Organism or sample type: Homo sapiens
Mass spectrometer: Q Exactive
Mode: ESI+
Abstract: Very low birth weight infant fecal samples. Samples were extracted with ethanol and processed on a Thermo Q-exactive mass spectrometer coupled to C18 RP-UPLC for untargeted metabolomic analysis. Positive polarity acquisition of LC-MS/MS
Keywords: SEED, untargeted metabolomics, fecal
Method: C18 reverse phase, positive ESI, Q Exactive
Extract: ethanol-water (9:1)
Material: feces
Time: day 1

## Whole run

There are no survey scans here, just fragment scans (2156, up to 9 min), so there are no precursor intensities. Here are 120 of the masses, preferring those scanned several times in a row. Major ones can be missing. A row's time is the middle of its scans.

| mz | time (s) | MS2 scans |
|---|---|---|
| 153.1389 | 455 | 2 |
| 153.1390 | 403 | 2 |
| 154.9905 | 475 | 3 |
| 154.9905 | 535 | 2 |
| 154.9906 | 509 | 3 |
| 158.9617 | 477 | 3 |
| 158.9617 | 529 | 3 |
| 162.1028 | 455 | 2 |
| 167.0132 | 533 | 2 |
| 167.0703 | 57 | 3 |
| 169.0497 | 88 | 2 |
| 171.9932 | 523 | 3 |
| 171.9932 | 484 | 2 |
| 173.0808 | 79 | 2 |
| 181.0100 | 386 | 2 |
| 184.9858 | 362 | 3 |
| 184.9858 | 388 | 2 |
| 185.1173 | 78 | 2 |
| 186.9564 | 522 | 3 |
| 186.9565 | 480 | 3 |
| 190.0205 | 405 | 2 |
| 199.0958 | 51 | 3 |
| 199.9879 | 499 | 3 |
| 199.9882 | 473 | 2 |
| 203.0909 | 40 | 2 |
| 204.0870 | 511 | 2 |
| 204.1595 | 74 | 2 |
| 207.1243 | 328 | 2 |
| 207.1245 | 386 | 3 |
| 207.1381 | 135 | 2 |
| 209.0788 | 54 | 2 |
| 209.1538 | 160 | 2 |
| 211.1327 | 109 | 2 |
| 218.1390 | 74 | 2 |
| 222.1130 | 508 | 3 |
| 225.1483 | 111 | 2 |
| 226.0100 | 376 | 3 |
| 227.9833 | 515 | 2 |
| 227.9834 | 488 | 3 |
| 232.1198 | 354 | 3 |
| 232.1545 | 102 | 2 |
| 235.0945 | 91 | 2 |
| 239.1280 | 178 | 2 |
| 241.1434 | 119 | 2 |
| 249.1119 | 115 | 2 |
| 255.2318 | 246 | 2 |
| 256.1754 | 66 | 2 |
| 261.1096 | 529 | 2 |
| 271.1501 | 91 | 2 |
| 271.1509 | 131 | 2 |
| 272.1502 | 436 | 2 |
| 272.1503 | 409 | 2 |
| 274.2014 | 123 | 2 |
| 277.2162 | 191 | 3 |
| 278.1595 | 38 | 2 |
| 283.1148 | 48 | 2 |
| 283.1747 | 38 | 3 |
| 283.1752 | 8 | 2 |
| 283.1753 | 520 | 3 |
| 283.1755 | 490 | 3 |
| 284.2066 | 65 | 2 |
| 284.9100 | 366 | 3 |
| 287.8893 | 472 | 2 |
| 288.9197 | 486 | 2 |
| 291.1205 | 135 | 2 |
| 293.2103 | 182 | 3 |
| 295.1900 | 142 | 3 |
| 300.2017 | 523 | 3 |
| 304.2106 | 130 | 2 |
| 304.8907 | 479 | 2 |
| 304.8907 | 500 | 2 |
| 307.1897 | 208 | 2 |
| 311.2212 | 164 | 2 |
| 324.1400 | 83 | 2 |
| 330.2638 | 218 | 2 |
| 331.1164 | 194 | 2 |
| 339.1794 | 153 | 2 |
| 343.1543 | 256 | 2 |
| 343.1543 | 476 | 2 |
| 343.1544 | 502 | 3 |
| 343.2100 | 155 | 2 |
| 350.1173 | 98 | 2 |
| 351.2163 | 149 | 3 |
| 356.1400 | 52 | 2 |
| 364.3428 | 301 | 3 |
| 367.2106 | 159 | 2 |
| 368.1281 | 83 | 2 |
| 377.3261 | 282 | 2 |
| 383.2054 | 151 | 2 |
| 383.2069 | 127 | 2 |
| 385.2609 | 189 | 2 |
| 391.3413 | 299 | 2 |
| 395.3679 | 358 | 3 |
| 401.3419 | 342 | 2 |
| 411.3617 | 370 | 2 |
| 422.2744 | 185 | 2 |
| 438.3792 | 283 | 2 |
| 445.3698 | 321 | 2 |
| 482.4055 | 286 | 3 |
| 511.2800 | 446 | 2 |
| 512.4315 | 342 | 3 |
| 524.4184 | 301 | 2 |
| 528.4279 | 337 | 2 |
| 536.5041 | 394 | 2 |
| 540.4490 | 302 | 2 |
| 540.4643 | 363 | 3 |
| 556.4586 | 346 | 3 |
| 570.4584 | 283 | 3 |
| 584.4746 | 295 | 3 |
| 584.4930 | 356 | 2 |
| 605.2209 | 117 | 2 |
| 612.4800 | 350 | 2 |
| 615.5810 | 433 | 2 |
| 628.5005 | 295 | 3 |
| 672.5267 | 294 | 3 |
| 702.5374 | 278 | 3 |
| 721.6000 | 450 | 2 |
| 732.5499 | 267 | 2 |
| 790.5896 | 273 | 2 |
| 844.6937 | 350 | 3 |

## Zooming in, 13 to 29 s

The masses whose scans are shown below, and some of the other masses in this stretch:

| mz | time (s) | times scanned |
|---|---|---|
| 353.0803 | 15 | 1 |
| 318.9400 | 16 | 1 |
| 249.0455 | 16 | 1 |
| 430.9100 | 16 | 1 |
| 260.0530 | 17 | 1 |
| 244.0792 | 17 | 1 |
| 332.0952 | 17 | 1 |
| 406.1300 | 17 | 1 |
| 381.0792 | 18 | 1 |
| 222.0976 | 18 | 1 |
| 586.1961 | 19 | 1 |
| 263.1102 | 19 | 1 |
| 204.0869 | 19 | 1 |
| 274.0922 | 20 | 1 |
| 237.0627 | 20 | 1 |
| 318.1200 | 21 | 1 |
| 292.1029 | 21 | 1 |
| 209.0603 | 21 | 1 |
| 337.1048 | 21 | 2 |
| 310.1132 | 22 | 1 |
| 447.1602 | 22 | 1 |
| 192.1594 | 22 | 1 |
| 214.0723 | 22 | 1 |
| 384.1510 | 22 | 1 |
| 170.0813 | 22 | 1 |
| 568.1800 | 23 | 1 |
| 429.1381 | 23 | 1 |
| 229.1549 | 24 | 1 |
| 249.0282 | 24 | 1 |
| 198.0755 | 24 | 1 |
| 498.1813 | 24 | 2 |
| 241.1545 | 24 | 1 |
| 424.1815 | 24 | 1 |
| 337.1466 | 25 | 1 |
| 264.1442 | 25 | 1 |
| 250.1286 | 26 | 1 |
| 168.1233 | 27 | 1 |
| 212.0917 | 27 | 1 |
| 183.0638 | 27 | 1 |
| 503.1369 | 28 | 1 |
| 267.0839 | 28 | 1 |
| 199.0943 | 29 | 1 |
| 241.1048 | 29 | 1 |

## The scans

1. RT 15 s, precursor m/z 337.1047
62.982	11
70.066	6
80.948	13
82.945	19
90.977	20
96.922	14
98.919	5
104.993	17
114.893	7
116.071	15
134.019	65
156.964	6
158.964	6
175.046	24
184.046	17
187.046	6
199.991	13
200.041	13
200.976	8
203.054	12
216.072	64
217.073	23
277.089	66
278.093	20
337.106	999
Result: Ion formula C18H18NaO5+; adduct and structure open. This ion alone may not settle the call.

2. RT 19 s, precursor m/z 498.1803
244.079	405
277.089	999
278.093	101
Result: Tentative composition C19H32NO14+. A better scan would help confirm this.

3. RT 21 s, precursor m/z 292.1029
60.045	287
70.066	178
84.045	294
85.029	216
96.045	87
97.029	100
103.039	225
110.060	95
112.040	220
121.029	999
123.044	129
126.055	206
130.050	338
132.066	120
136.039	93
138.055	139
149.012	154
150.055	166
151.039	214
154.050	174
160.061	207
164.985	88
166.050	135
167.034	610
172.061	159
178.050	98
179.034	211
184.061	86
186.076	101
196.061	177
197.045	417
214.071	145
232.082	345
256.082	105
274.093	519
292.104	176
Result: Ion formula C11H18NO8+; adduct and structure open. Estimated probability 1.00.
Peak formulas, by exact mass: 60.045: C2H6NO+; 70.066: C4H8N+; 84.045: C4H6NO+; 85.029: C4H5O2+; 96.045: C5H6NO+; 97.029: C5H5O2+; 103.039: C4H7O3+; 110.060: C6H8NO+; 112.040: C5H6NO2+; 121.029: C7H5O2+; 123.044: C7H7O2+; 126.055: C6H8NO2+; 130.050: C5H8NO3+; 132.066: C5H10NO3+; 136.039: C7H6NO2+; 138.055: C7H8NO2+; 150.055: C8H8NO2+; 151.039: C8H7O3+; 154.050: C7H8NO3+; 160.061: C6H10NO4+; 166.050: C8H8NO3+; 167.034: C8H7O4+; 172.061: C7H10NO4+; 178.050: C9H8NO3+; 179.034: C9H7O4+; 184.061: C8H10NO4+; 186.076: C8H12NO4+; 196.061: C9H10NO4+; 197.045: C9H9O5+; 214.071: C9H12NO5+ (C2H6O3 lost); 232.082: C9H14NO6+ (C2H4O2 lost); 256.082: C11H14NO6+ (2 H2O lost); 274.093: C11H16NO7+ (H2O lost); 292.104: C11H18NO8+ (precursor)

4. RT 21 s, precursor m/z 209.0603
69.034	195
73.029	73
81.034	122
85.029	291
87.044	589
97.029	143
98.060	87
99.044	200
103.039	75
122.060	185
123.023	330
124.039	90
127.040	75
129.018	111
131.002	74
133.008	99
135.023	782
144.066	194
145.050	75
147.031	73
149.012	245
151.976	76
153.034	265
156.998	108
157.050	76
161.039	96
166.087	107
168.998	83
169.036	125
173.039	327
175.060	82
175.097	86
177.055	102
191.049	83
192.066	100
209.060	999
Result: Probably not a sample metabolite as such: calcium adduct ion, CaC8H13N2O2+. Estimated probability 0.61.

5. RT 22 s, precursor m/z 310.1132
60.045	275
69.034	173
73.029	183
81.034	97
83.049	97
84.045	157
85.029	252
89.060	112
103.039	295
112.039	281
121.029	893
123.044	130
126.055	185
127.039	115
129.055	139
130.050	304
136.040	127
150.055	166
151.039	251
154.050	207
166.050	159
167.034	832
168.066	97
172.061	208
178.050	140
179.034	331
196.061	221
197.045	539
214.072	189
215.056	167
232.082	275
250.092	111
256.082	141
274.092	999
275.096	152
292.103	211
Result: C11H19NO9, seen as [M+H]+. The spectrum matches N-acetylneuraminate, CC(O)=NC1C(O)CC(O)(C(=O)O)OC1C(O)C(O)CO (MSI level 2). Ambiguous: Aceneuramic acid (CC(=O)NC(C(O)CC(=O)C(=O)O)C(O)C(O)C(O)CO) fits too.
Peak formulas, by exact mass: 60.045: C2H6NO+; 84.045: C4H6NO+; 85.029: C4H5O2+; 103.039: C4H7O3+; 112.039: C5H6NO2+; 121.029: C7H5O2+; 123.044: C7H7O2+; 126.055: C6H8NO2+; 130.050: C5H8NO3+; 136.040: C7H6NO2+; 150.055: C8H8NO2+; 151.039: C8H7O3+; 154.050: C7H8NO3+; 166.050: C8H8NO3+; 167.034: C8H7O4+; 168.066: C8H10NO3+; 172.061: C7H10NO4+; 178.050: C9H8NO3+; 179.034: C9H7O4+; 196.061: C9H10NO4+; 197.045: C9H9O5+; 214.072: C9H12NO5+; 215.056: C9H11O6+; 232.082: C9H14NO6+ (C2H6O3 lost); 250.092: C9H16NO7+ (C2H4O2 lost); 256.082: C11H14NO6+ (3 H2O lost); 274.092: C11H16NO7+ (2 H2O lost); 292.103: C11H18NO8+ (H2O lost)

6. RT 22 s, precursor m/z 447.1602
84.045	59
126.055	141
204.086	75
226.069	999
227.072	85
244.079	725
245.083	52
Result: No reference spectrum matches. Candidate ion formulas, none certain: C18H27N2O11+, score 0.25. Low-mass fragments fit 84.045 C4H6NO+.

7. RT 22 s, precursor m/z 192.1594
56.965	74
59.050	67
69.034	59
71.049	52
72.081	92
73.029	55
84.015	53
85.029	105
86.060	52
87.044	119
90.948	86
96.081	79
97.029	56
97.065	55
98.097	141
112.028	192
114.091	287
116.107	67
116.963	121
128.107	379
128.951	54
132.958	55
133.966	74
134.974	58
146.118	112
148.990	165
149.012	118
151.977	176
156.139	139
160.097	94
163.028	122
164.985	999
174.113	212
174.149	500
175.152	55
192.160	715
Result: Ion formula C9H22NO3+; adduct and structure open.

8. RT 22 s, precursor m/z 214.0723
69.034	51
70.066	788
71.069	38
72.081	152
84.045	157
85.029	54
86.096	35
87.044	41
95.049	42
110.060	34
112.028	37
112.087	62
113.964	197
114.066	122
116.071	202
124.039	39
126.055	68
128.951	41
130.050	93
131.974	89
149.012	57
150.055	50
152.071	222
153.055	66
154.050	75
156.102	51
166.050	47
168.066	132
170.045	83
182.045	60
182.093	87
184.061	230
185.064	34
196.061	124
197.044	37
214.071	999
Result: Likely formula C9H11NO5 ([M+H]+, ion C9H12NO5+). Estimated probability 0.73.
Peak formulas, by exact mass: 69.034: C4H5O+; 70.066: C4H8N+; 84.045: C4H6NO+; 85.029: C4H5O2+; 87.044: C4H7O2+; 95.049: C6H7O+; 110.060: C6H8NO+; 116.071: C5H10NO2+ (C4H2O3 lost); 124.039: C6H6NO2+ (C3H6O3 lost); 126.055: C6H8NO2+ (C3H4O3 lost); 130.050: C5H8NO3+ (C4H4O2 lost); 150.055: C8H8NO2+ (CH2O2 + H2O lost); 152.071: C8H10NO2+ (CH2O3 lost); 153.055: C8H9O3+ (CH3NO2 lost); 154.050: C7H8NO3+ (C2H4O2 lost); 166.050: C8H8NO3+ (CH4O2 lost); 168.066: C8H10NO3+ (CH2O2 lost); 170.045: C7H8NO4+ (C2H4O lost); 182.045: C8H8NO4+ (CH4O lost); 184.061: C8H10NO4+ (CH2O lost); 196.061: C9H10NO4+ (H2O lost); 197.044: C9H9O5+ (NH3 lost); 214.071: C9H12NO5+ (precursor)

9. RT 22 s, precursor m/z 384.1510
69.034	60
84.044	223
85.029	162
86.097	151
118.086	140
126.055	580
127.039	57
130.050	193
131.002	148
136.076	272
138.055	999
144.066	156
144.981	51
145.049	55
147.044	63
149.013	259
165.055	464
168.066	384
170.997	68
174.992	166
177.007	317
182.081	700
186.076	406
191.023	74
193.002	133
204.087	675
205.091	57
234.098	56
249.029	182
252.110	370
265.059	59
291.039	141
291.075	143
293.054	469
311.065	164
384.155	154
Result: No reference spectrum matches. No formula scored well. Losses from the precursor: C5H8O4 to 252.110, C6H12O6 to 204.087. Low-mass fragments fit 144.066 C6H10NO3+, 130.050 C5H8NO3+, 118.086 C5H12NO2+, 86.097 C5H12N+, 85.029 C4H5O2+, 84.044 C4H6NO+, 69.034 C4H5O+. Possible markers: 86.097 (leucine or isoleucine immonium), 84.044 (glutamate or glutamine fragment).

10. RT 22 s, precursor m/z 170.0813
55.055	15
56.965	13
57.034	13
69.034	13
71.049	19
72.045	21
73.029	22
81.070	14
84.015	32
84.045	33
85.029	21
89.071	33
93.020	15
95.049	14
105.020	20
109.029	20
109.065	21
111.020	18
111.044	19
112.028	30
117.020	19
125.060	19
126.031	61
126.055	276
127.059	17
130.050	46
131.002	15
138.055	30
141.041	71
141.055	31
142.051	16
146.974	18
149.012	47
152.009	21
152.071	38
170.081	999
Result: Tentative composition C8H12NO3+. Estimated probability 0.89.
Peak formulas, by exact mass: 55.055: C4H7+; 57.034: C3H5O+; 69.034: C4H5O+; 71.049: C4H7O+ (C4H5NO2 lost); 72.045: C3H6NO+ (C5H6O2 lost); 73.029: C3H5O2+ (C5H7NO lost); 81.070: C6H9+ (C2H3NO3 lost); 84.045: C4H6NO+ (C4H6O2 lost); 85.029: C4H5O2+ (C4H7NO lost); 95.049: C6H7O+ (C2H5NO2 lost); 109.029: C6H5O2+ (C2H7NO lost); 109.065: C7H9O+ (CH3NO2 lost); 111.044: C6H7O2+ (C2H5NO lost); 125.060: C7H9O2+ (CH3NO lost); 126.031: C6H6O3+•; 126.055: C6H8NO2+ (C2H4O lost); 130.050: C5H8NO3+ (C3H4 lost); 138.055: C7H8NO2+ (CH4O lost); 141.055: C7H9O3+ (CH3N lost); 142.051: C6H8NO3+ (C2H4 lost); 152.071: C8H10NO2+ (H2O lost); 170.081: C8H12NO3+ (precursor)
Chance of each structure for C8H12NO3 [M+H]+: 1-(2-hydroxyethyl)-2-methylpyridin-1-ium-3,4-diol, Cc1c(O)c(O)cc[n+]1CCO: 0.20; not listed: 0.80

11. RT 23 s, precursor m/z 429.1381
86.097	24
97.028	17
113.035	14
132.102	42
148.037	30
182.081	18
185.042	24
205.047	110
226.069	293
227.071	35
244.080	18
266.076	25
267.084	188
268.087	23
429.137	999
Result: [M+Na]+ of C17H26O11; a weak lead is COc1cc(C(O)C(O)CO)cc(OC)c1OC1OC(CO)C(O)C(O)C1O or something close to it. A better scan would help confirm this. Estimated probability 0.59.
Peak formulas, by exact mass: 97.028: C5H5O2+; 185.042: C6H10NaO5+; 205.047: C9H10NaO4+; 267.084: C11H16NaO6+; 429.137: C17H26NaO11+ (precursor)

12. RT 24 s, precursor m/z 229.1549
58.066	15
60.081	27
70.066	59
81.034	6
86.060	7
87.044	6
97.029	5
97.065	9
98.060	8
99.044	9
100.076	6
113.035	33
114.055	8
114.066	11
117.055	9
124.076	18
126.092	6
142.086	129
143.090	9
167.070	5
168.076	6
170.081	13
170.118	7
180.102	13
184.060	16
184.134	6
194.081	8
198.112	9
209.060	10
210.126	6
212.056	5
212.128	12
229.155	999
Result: [M]+ of C11H21N2O3; best candidate, uncertain: Tmap, CC(C(=O)N1CCCC1C(=O)[O-])[N+](C)(C)C. Estimated probability 0.65. Class: Carboxylic acids and derivatives.
Peak formulas, by exact mass: 58.066: C3H8N+; 60.081: C3H10N+; 70.066: C4H8N+; 81.034: C5H5O+; 86.060: C4H8NO+; 87.044: C4H7O2+; 97.029: C5H5O2+; 97.065: C6H9O+; 98.060: C5H8NO+; 99.044: C5H7O2+; 100.076: C5H10NO+; 113.035: C4H5N2O2+; 114.055: C5H8NO2+; 117.055: C5H9O3+; 124.076: C7H10NO+; 126.092: C7H12NO+; 142.086: C7H12NO2+ (C4H9NO lost); 170.081: C8H12NO3+ (C3H9N lost); 170.118: C9H16NO2+ (C2H5NO lost); 180.102: C10H14NO2+; 184.134: C10H18NO2+ (CH3NO lost); 198.112: C10H16NO3+ (CH5N lost); 212.128: C11H18NO3+ (NH3 lost); 229.155: C11H21N2O3+ (precursor)
Chance of each structure for C11H20N2O3 [M]+: Tmap, CC(C(=O)N1CCCC1C(=O)[O-])[N+](C)(C)C: 0.65; not listed: 0.35

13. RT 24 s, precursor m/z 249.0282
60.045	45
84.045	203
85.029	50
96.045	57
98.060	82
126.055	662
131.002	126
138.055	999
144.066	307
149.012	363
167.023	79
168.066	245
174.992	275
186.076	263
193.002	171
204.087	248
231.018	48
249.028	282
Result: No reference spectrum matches. Candidate ion formulas, none certain: C8H10ClN2O5+, score 0.09. Low-mass fragments fit 144.066 C6H10NO3+, 84.045 C4H6NO+. Possible markers: 84.045 (glutamate or glutamine fragment).

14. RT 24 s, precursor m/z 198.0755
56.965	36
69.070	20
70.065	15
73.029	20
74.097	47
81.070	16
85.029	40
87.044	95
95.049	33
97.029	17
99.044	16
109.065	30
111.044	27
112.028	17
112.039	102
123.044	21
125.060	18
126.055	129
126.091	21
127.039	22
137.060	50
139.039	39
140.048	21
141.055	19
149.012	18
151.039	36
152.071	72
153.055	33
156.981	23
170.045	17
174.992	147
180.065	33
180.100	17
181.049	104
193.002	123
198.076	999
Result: Likely formula C9H11NO4 ([M+H]+, ion C9H12NO4+). Estimated probability 0.76.
Peak formulas, by exact mass: 69.070: C5H9+; 70.065: C4H8N+; 73.029: C3H5O2+; 81.070: C6H9+; 85.029: C4H5O2+; 87.044: C4H7O2+; 95.049: C6H7O+; 97.029: C5H5O2+; 99.044: C5H7O2+ (C4H5NO2 lost); 109.065: C7H9O+ (C2H3NO3 lost); 111.044: C6H7O2+ (C3H5NO2 lost); 112.039: C5H6NO2+ (C4H6O2 lost); 123.044: C7H7O2+ (C2H5NO2 lost); 125.060: C7H9O2+ (C2H3NO2 lost); 126.055: C6H8NO2+ (C3H4O2 lost); 126.091: C7H12NO+ (C2O3 lost); 127.039: C6H7O3+ (C3H5NO lost); 137.060: C8H9O2+ (CH3NO2 lost); 139.039: C7H7O3+ (C2H5NO lost); 141.055: C7H9O3+ (C2H3NO lost); 151.039: C8H7O3+ (CH5NO lost); 152.071: C8H10NO2+ (CH2O2 lost); 153.055: C8H9O3+ (CH3NO lost); 170.045: C7H8NO4+ (C2H4 lost); 180.065: C9H10NO3+ (H2O lost); 181.049: C9H9O4+ (NH3 lost); 198.076: C9H12NO4+ (precursor)

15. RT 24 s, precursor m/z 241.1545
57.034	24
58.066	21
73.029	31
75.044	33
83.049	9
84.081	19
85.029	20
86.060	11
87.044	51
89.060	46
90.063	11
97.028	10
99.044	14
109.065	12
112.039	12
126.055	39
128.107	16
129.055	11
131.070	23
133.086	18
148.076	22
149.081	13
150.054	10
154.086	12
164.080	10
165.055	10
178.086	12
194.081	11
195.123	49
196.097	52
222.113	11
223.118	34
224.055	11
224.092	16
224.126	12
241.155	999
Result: Tentative composition C12H21N2O3+. Estimated probability 0.58.
Peak formulas, by exact mass: 57.034: C3H5O+; 58.066: C3H8N+; 73.029: C3H5O2+; 75.044: C3H7O2+; 83.049: C5H7O+; 84.081: C5H10N+; 85.029: C4H5O2+; 86.060: C4H8NO+; 87.044: C4H7O2+; 97.028: C5H5O2+; 99.044: C5H7O2+; 109.065: C7H9O+; 112.039: C5H6NO2+; 126.055: C6H8NO2+; 128.107: C7H14NO+; 129.055: C6H9O3+; 131.070: C6H11O3+; 148.076: C9H10NO+; 154.086: C8H12NO2+ (C4H9NO lost); 178.086: C10H12NO2+; 196.097: C10H14NO3+ (C2H7N lost); 241.155: C12H21N2O3+ (precursor)

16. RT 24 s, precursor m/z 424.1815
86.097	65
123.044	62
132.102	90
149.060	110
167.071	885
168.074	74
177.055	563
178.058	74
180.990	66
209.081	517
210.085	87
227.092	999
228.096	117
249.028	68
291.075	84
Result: Comes out with scan 11, and together they fit one molecule, C17H26O11, as [M+Na]+ there and [M+NH4]+ here. So this ion is probably C17H30NO11+.
Peak formulas, by exact mass: 123.044: C7H7O2+; 149.060: C9H9O2+; 167.071: C9H11O3+; 177.055: C10H9O3+; 209.081: C11H13O4+; 227.092: C11H15O5+
Chance of each structure for C17H26O11 [M+NH4]+: COc1cc(C(O)C(O)CO)cc(OC)c1OC1OC(CO)C(O)C(O)C1O: 0.15; COc1cc(C(O)C(CO)OC2OC(CO)C(O)C(O)C2O)cc(OC)c1O: 0.13; COc1cc(C(OC2OC(CO)C(O)C(O)C2O)C(O)CO)cc(OC)c1O: 0.12; COc1cc(C(O)C(O)COC2OC(CO)C(O)C(O)C2O)cc(OC)c1O: 0.03; not listed: 0.57

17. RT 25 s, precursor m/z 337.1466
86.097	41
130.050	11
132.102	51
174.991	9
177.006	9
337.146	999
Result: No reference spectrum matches. No formula scored well. Low-mass fragments fit 130.050 C5H8NO3+, 86.097 C5H12N+. Possible markers: 86.097 (leucine or isoleucine immonium).

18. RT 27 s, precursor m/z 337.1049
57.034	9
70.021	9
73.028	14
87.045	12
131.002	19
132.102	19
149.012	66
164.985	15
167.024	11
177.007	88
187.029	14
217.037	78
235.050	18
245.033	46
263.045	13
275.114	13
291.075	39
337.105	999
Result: Tentative composition C18H18NaO5+. A better scan would help confirm this.

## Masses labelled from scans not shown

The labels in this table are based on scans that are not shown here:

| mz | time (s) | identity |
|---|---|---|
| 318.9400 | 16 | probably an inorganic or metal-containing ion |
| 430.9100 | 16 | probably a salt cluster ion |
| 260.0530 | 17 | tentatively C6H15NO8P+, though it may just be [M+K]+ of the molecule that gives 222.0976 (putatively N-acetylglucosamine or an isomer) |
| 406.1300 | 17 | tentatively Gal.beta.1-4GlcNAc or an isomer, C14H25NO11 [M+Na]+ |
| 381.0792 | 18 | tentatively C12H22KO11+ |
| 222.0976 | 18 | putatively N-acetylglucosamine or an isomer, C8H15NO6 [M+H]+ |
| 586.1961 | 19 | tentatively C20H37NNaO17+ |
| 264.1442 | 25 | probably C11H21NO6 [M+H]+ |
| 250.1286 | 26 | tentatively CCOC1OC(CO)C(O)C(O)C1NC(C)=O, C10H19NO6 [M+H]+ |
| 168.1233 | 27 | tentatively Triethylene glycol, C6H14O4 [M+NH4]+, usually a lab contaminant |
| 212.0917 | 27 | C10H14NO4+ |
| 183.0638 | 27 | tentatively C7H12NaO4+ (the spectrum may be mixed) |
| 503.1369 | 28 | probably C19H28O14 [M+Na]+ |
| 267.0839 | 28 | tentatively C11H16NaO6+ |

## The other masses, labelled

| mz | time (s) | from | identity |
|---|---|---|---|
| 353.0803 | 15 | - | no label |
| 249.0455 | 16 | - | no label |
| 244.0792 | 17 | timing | probably [M+Na]+ of the molecule that gives 222.0976 (putatively N-acetylglucosamine or an isomer) |
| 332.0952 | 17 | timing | probably [M+Na]+ of the molecule that gives 310.1132 (putatively N-acetylneuraminate or an isomer) |
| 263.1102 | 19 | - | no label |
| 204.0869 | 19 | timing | probably [M+H-H2O]+ of the molecule that gives 222.0976 (putatively N-acetylglucosamine or an isomer) |
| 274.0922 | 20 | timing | probably [M+H-2H2O]+ of the molecule that gives 310.1132 (putatively N-acetylneuraminate or an isomer) |
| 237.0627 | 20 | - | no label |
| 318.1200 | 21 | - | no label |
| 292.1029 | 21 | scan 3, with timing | probably [M+H-H2O]+ of the molecule that gives 310.1132 (putatively N-acetylneuraminate or an isomer) |
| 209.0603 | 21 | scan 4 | probably a calcium adduct ion |
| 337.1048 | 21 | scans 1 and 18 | probably C18H18NaO5+ |
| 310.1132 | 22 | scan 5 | putatively N-acetylneuraminate or an isomer, C11H19NO9 [M+H]+ |
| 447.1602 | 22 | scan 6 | no label |
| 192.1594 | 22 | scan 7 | probably C9H22NO3+ |
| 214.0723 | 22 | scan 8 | probably C9H11NO5 [M+H]+ |
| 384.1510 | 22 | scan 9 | no label |
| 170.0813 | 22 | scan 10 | tentatively C8H12NO3+ |
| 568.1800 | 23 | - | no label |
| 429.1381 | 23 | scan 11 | tentatively COc1cc(C(O)C(O)CO)cc(OC)c1OC1OC(CO)C(O)C(O)C1O or an isomer, C17H26O11 [M+Na]+ |
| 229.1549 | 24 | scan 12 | tentatively Tmap, C11H21N2O3 [M]+ |
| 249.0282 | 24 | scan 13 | no label |
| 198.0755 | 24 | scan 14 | probably C9H11NO4 [M+H]+ |
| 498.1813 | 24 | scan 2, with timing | probably [M+NH4]+ of the molecule that gives 503.1369 (C19H28O14) |
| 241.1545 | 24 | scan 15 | tentatively C12H21N2O3+ |
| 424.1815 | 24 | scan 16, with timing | probably [M+NH4]+ of the molecule that gives 429.1381 (C17H26O11) |
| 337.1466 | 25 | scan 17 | no label |
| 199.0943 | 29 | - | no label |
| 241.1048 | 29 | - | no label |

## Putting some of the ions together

- At 18 s, 3 masses probably come from one molecule, putatively N-acetylglucosamine or an isomer (C8H15NO6): 222.0976 [M+H]+, 244.0792 [M+Na]+ and 204.0869 [M+H-H2O]+.
- At 22 s, 4 masses probably come from one molecule, putatively N-acetylneuraminate or an isomer (C11H19NO9): 310.1132 [M+H]+, 332.0952 [M+Na]+, 292.1029 [M+H-H2O]+ and 274.0922 [M+H-2H2O]+.
- At 23 s, 2 masses probably come from one molecule, tentatively COc1cc(C(O)C(O)CO)cc(OC)c1OC1OC(CO)C(O)C(O)C1O or an isomer (C17H26O11): 429.1381 [M+Na]+ and 424.1815 [M+NH4]+.
- At 28 s, 2 masses probably come from one molecule, C19H28O14: 503.1369 [M+Na]+ and 498.1813 [M+NH4]+.